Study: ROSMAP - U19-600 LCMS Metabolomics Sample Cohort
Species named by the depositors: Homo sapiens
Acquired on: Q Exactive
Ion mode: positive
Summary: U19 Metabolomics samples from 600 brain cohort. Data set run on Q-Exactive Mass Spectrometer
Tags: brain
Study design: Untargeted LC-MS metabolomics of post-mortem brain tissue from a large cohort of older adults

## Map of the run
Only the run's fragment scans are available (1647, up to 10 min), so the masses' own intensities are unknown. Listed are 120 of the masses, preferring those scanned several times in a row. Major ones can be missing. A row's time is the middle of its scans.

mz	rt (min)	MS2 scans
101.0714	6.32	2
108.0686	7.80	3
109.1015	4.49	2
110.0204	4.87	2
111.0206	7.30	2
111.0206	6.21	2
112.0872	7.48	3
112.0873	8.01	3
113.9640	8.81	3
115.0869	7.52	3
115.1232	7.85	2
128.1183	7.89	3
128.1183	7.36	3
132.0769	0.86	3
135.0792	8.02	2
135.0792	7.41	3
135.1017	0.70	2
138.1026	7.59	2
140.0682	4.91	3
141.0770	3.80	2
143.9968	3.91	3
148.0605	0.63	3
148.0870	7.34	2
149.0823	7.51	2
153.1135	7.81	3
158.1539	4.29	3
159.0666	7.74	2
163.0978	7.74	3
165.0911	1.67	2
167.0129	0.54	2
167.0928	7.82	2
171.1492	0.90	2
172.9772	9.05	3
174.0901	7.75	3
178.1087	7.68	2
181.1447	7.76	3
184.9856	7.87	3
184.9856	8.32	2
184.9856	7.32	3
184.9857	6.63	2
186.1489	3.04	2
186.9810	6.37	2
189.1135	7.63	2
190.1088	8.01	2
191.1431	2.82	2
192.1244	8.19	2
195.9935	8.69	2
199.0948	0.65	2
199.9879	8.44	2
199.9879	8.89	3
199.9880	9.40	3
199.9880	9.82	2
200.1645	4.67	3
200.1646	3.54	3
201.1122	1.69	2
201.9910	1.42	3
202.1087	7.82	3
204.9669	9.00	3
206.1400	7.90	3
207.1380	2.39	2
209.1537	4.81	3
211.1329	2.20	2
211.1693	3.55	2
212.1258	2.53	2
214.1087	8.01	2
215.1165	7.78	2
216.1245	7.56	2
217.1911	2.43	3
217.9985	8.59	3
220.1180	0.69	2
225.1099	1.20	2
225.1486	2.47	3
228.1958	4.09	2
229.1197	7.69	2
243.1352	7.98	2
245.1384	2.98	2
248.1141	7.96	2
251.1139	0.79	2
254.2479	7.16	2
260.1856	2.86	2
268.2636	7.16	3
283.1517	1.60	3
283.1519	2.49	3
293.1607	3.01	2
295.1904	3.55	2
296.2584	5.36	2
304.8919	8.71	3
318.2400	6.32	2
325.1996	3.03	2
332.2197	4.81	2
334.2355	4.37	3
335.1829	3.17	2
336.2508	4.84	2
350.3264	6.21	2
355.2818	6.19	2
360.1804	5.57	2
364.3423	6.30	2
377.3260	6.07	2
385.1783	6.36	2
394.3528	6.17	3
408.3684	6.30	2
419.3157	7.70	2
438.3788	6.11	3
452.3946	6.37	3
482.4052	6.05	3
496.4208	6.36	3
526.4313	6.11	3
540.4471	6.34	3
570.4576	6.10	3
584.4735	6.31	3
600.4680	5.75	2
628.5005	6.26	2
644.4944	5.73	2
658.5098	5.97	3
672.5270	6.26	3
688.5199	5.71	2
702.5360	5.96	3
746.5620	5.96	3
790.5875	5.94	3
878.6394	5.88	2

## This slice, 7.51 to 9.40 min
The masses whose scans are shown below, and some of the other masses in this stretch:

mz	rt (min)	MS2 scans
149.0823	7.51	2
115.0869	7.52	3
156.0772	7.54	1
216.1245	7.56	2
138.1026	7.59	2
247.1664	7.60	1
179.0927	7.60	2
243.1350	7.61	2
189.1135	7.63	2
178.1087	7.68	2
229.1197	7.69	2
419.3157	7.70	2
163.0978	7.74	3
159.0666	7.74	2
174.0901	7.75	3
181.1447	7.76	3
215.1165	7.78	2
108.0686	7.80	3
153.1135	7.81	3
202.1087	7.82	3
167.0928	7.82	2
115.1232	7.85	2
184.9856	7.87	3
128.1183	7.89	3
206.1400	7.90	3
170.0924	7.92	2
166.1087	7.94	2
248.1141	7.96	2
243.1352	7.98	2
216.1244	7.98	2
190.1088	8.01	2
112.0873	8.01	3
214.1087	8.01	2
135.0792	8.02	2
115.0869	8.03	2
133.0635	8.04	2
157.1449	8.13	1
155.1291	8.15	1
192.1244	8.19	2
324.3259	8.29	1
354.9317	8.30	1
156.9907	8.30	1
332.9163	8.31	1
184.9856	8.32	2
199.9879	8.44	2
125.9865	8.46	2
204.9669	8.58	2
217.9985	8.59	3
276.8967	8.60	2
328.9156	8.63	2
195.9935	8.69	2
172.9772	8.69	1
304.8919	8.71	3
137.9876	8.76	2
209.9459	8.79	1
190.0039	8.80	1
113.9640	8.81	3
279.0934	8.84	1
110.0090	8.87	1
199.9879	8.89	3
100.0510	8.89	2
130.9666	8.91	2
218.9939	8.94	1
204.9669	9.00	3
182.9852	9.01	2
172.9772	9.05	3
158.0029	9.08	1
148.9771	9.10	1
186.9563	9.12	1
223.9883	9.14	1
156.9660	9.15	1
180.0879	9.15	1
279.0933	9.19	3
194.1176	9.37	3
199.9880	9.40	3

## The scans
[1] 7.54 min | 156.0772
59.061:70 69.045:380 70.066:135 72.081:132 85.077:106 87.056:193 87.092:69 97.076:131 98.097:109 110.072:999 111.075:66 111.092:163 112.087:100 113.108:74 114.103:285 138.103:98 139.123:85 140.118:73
[M+H]+ of C6H9N3O2; best candidate, uncertain: histidine, NC(Cc1c[nH]cn1)C(=O)O.
Ranked candidates for C6H9N3O2 [M+H]+:
0.63 histidine, NC(Cc1c[nH]cn1)C(=O)O
0.37 none of these
Peak assignments:
59.061 = C2H7N2+ (loss of C4H3NO2)
69.045 = C3H5N2+ (loss of C3H5NO2)
70.066 = C4H8N+ (loss of C2H2N2O2)
72.081 = C4H10N+ (loss of C2N2O2)
85.077 = C4H9N2+ (loss of C2HNO2)
87.056 = C3H7N2O+ (loss of C3H3NO)
97.076 = C5H9N2+ (loss of CHNO2)
110.072 = C5H8N3+ (loss of CH2O2)
112.087 = C5H10N3+ (loss of CO2)

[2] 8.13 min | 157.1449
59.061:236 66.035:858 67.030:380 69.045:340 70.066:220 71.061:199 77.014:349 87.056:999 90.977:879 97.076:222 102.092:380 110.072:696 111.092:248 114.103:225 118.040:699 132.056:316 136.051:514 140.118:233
Ion formula probably C7H17N4+. Some main peaks are unassigned, so the spectrum may be mixed.

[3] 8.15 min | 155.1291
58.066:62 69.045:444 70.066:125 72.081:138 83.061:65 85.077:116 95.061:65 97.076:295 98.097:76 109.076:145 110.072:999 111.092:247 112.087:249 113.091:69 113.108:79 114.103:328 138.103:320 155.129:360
Composition C7H15N4+; not identified further.
Peak assignments:
58.066 = C3H8N+ (loss of C4H7N3)
69.045 = C3H5N2+ (loss of C4H10N2)
70.066 = C4H8N+ (loss of C3H7N3)
72.081 = C4H10N+ (loss of C3H5N3)
83.061 = C4H7N2+ (loss of C3H8N2)
85.077 = C4H9N2+ (loss of C3H6N2)
95.061 = C5H7N2+ (loss of C2H8N2)
97.076 = C5H9N2+ (loss of C2H6N2)
98.097 = C6H12N+ (loss of CH3N3)
109.076 = C6H9N2+ (loss of CH6N2)
110.072 = C5H8N3+ (loss of C2H7N)
111.092 = C6H11N2+ (loss of CH4N2)
112.087 = C5H10N3+ (loss of C2H5N)
113.108 = C6H13N2+ (loss of CH2N2)
114.103 = C5H12N3+ (loss of C2H3N)
138.103 = C7H12N3+ (loss of NH3)
155.129 = precursor

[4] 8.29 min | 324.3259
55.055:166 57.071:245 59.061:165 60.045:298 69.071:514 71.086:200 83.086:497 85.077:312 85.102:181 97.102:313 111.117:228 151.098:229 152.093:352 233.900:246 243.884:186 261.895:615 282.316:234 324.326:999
Ion formula probably C21H42NO+. A better scan would help confirm this.

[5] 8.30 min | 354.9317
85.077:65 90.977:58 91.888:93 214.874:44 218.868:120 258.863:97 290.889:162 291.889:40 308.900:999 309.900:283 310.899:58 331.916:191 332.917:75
Reads as inorganic or metal-containing ion.

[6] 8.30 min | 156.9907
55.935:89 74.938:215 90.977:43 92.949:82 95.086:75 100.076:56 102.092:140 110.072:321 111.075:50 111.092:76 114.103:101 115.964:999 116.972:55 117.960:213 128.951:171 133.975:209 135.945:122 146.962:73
Reads as inorganic or metal-containing ion. A better scan would help confirm this.

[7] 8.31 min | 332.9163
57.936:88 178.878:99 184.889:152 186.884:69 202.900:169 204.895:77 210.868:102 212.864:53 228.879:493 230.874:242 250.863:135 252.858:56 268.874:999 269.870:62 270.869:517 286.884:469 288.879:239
Reads as inorganic or metal-containing ion.

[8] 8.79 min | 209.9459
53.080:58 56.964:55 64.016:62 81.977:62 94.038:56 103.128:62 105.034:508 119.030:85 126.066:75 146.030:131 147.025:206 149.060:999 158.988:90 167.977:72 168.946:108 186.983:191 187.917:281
Reads as inorganic or metal-containing ion. A better scan would help confirm this.

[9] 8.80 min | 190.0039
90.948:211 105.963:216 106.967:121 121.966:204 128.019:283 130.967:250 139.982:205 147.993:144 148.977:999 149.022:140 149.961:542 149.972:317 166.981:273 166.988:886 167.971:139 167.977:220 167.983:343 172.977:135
Reads as inorganic or metal-containing ion.

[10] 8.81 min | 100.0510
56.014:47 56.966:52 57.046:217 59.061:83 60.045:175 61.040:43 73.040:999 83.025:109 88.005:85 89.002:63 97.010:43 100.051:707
Losses from the precursor: NH3 to 83.025, HCN to 73.040, HNCO to 57.046. Small ions: 83.025 C3H3N2O+. No formula scored well. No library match.

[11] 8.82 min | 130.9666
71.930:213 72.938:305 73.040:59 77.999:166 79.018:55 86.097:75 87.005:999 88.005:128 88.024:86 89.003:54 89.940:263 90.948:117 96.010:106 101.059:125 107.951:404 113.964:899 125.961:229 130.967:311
Likely iron adduct ion: FeC2H5NO2+.

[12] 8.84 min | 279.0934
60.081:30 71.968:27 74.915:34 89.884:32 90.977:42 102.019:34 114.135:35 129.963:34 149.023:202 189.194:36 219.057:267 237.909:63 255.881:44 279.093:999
Composition C18H16OP+; not identified further. A better scan would help confirm this.

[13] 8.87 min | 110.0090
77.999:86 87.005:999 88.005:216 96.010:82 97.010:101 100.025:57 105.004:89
Likely magnesium adduct ion: MgC3H4NO2+.

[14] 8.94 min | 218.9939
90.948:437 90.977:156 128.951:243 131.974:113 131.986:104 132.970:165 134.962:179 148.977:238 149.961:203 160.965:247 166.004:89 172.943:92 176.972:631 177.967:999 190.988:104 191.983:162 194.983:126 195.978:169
Reads as inorganic or metal-containing ion.

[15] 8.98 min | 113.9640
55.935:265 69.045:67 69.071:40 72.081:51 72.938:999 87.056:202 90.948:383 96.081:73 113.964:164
Likely iron adduct ion: FeC2H4NO+.

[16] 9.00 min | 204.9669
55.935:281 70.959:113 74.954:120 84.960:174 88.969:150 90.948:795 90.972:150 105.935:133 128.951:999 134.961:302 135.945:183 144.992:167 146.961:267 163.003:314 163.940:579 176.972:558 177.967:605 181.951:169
Reads as inorganic or metal-containing ion.

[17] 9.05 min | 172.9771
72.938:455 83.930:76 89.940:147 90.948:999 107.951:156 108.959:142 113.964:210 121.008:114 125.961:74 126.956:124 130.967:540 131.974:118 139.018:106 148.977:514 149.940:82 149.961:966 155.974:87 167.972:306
Reads as inorganic or metal-containing ion.

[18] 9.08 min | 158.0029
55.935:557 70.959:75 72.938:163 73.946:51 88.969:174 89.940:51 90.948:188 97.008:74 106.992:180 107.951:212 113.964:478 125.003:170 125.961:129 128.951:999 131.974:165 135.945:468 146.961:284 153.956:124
Reads as inorganic or metal-containing ion.

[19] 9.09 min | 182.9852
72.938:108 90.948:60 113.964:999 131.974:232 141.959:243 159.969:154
Reads as inorganic or metal-containing ion.

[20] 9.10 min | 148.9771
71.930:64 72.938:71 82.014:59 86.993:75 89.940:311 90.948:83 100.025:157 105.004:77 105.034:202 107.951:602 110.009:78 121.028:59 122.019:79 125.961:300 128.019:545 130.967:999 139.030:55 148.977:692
Reads as inorganic or metal-containing ion.

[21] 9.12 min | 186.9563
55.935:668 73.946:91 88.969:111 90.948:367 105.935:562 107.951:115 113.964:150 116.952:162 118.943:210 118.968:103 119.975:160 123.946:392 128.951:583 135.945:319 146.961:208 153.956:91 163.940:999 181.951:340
Reads as inorganic or metal-containing ion.

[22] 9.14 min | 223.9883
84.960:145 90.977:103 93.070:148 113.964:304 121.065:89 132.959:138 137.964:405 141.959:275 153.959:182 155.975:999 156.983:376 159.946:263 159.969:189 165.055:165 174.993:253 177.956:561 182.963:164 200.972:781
Reads as inorganic or metal-containing ion.

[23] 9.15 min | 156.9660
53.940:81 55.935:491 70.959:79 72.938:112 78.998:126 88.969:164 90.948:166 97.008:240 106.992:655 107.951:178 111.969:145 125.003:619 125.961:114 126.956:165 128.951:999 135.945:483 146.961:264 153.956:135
Reads as inorganic or metal-containing ion.

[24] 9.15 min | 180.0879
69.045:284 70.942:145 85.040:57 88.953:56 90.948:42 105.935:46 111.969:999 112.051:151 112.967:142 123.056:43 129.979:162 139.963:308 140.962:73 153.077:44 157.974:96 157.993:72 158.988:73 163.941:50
Small ions: 112.051 C4H6N3O+, 85.040 C3H5N2O+. No formula scored well. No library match.

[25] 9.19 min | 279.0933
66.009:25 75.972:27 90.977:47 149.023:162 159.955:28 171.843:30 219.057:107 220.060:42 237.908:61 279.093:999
Composition C18H16OP+; not identified further. A better scan would help confirm this.

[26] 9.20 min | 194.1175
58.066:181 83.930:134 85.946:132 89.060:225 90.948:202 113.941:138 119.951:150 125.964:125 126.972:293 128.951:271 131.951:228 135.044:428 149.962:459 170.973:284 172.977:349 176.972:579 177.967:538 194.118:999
Composition C11H16NO2+; not identified further. A better scan would help confirm this. Some main peaks are unassigned, so the spectrum may be mixed.

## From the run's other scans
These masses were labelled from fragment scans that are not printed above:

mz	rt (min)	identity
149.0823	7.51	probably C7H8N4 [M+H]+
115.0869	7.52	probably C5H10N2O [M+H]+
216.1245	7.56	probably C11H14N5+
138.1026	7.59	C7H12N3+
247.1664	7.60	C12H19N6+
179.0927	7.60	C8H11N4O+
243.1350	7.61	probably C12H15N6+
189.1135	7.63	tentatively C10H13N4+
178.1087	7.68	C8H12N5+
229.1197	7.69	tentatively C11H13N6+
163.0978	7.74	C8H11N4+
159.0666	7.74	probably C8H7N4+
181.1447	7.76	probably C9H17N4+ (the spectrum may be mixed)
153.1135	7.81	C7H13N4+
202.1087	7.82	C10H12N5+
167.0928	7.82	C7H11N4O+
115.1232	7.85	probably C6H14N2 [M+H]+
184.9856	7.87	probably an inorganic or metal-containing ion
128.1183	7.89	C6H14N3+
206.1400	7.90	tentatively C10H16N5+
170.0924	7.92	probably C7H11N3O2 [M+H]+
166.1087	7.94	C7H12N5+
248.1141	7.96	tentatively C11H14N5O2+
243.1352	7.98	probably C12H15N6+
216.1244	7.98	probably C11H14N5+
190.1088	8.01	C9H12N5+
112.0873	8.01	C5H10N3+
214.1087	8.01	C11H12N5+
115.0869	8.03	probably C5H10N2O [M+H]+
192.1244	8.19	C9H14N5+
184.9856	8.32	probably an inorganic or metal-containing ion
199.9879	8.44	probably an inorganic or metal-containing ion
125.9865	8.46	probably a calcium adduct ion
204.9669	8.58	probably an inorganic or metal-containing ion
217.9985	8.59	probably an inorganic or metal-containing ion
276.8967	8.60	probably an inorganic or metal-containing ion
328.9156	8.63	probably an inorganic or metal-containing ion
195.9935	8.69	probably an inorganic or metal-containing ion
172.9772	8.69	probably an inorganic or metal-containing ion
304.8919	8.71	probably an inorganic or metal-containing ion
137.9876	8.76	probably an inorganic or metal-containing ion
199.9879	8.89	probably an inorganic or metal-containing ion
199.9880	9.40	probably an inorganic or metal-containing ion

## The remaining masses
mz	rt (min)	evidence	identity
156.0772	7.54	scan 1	tentatively histidine, C6H9N3O2 [M+H]+
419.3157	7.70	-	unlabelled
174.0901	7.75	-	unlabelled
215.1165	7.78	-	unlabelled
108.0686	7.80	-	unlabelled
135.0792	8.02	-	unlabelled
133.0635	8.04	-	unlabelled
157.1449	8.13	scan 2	tentatively C7H17N4+ (the spectrum may be mixed)
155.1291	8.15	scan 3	C7H15N4+
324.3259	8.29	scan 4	tentatively C21H42NO+
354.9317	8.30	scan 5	probably an inorganic or metal-containing ion
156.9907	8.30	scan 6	probably an inorganic or metal-containing ion
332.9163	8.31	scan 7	probably an inorganic or metal-containing ion
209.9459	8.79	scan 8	probably an inorganic or metal-containing ion
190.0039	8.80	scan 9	probably an inorganic or metal-containing ion
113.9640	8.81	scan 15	probably an iron adduct ion
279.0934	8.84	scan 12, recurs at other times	probably C18H16OP+ (perhaps background, or a peak's tail)
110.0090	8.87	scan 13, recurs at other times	probably a magnesium adduct ion (perhaps background, or a peak's tail)
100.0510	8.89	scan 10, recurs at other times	unlabelled (perhaps background, or a peak's tail)
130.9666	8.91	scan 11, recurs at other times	probably an iron adduct ion (perhaps background, or a peak's tail)
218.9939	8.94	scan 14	probably an inorganic or metal-containing ion
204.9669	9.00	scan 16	probably an inorganic or metal-containing ion
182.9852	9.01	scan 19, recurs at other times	probably an inorganic or metal-containing ion (perhaps background, or a peak's tail)
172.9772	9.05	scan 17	probably an inorganic or metal-containing ion
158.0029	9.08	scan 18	probably an inorganic or metal-containing ion
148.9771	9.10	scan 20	probably an inorganic or metal-containing ion
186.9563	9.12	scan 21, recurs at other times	probably an inorganic or metal-containing ion (perhaps background, or a peak's tail)
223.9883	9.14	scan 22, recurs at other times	probably an inorganic or metal-containing ion (perhaps background, or a peak's tail)
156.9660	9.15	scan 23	probably an inorganic or metal-containing ion
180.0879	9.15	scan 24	unlabelled
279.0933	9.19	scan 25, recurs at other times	probably C18H16OP+ (perhaps background, or a peak's tail)
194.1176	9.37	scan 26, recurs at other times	probably C11H16NO2+ (the spectrum may be mixed) (perhaps background, or a peak's tail)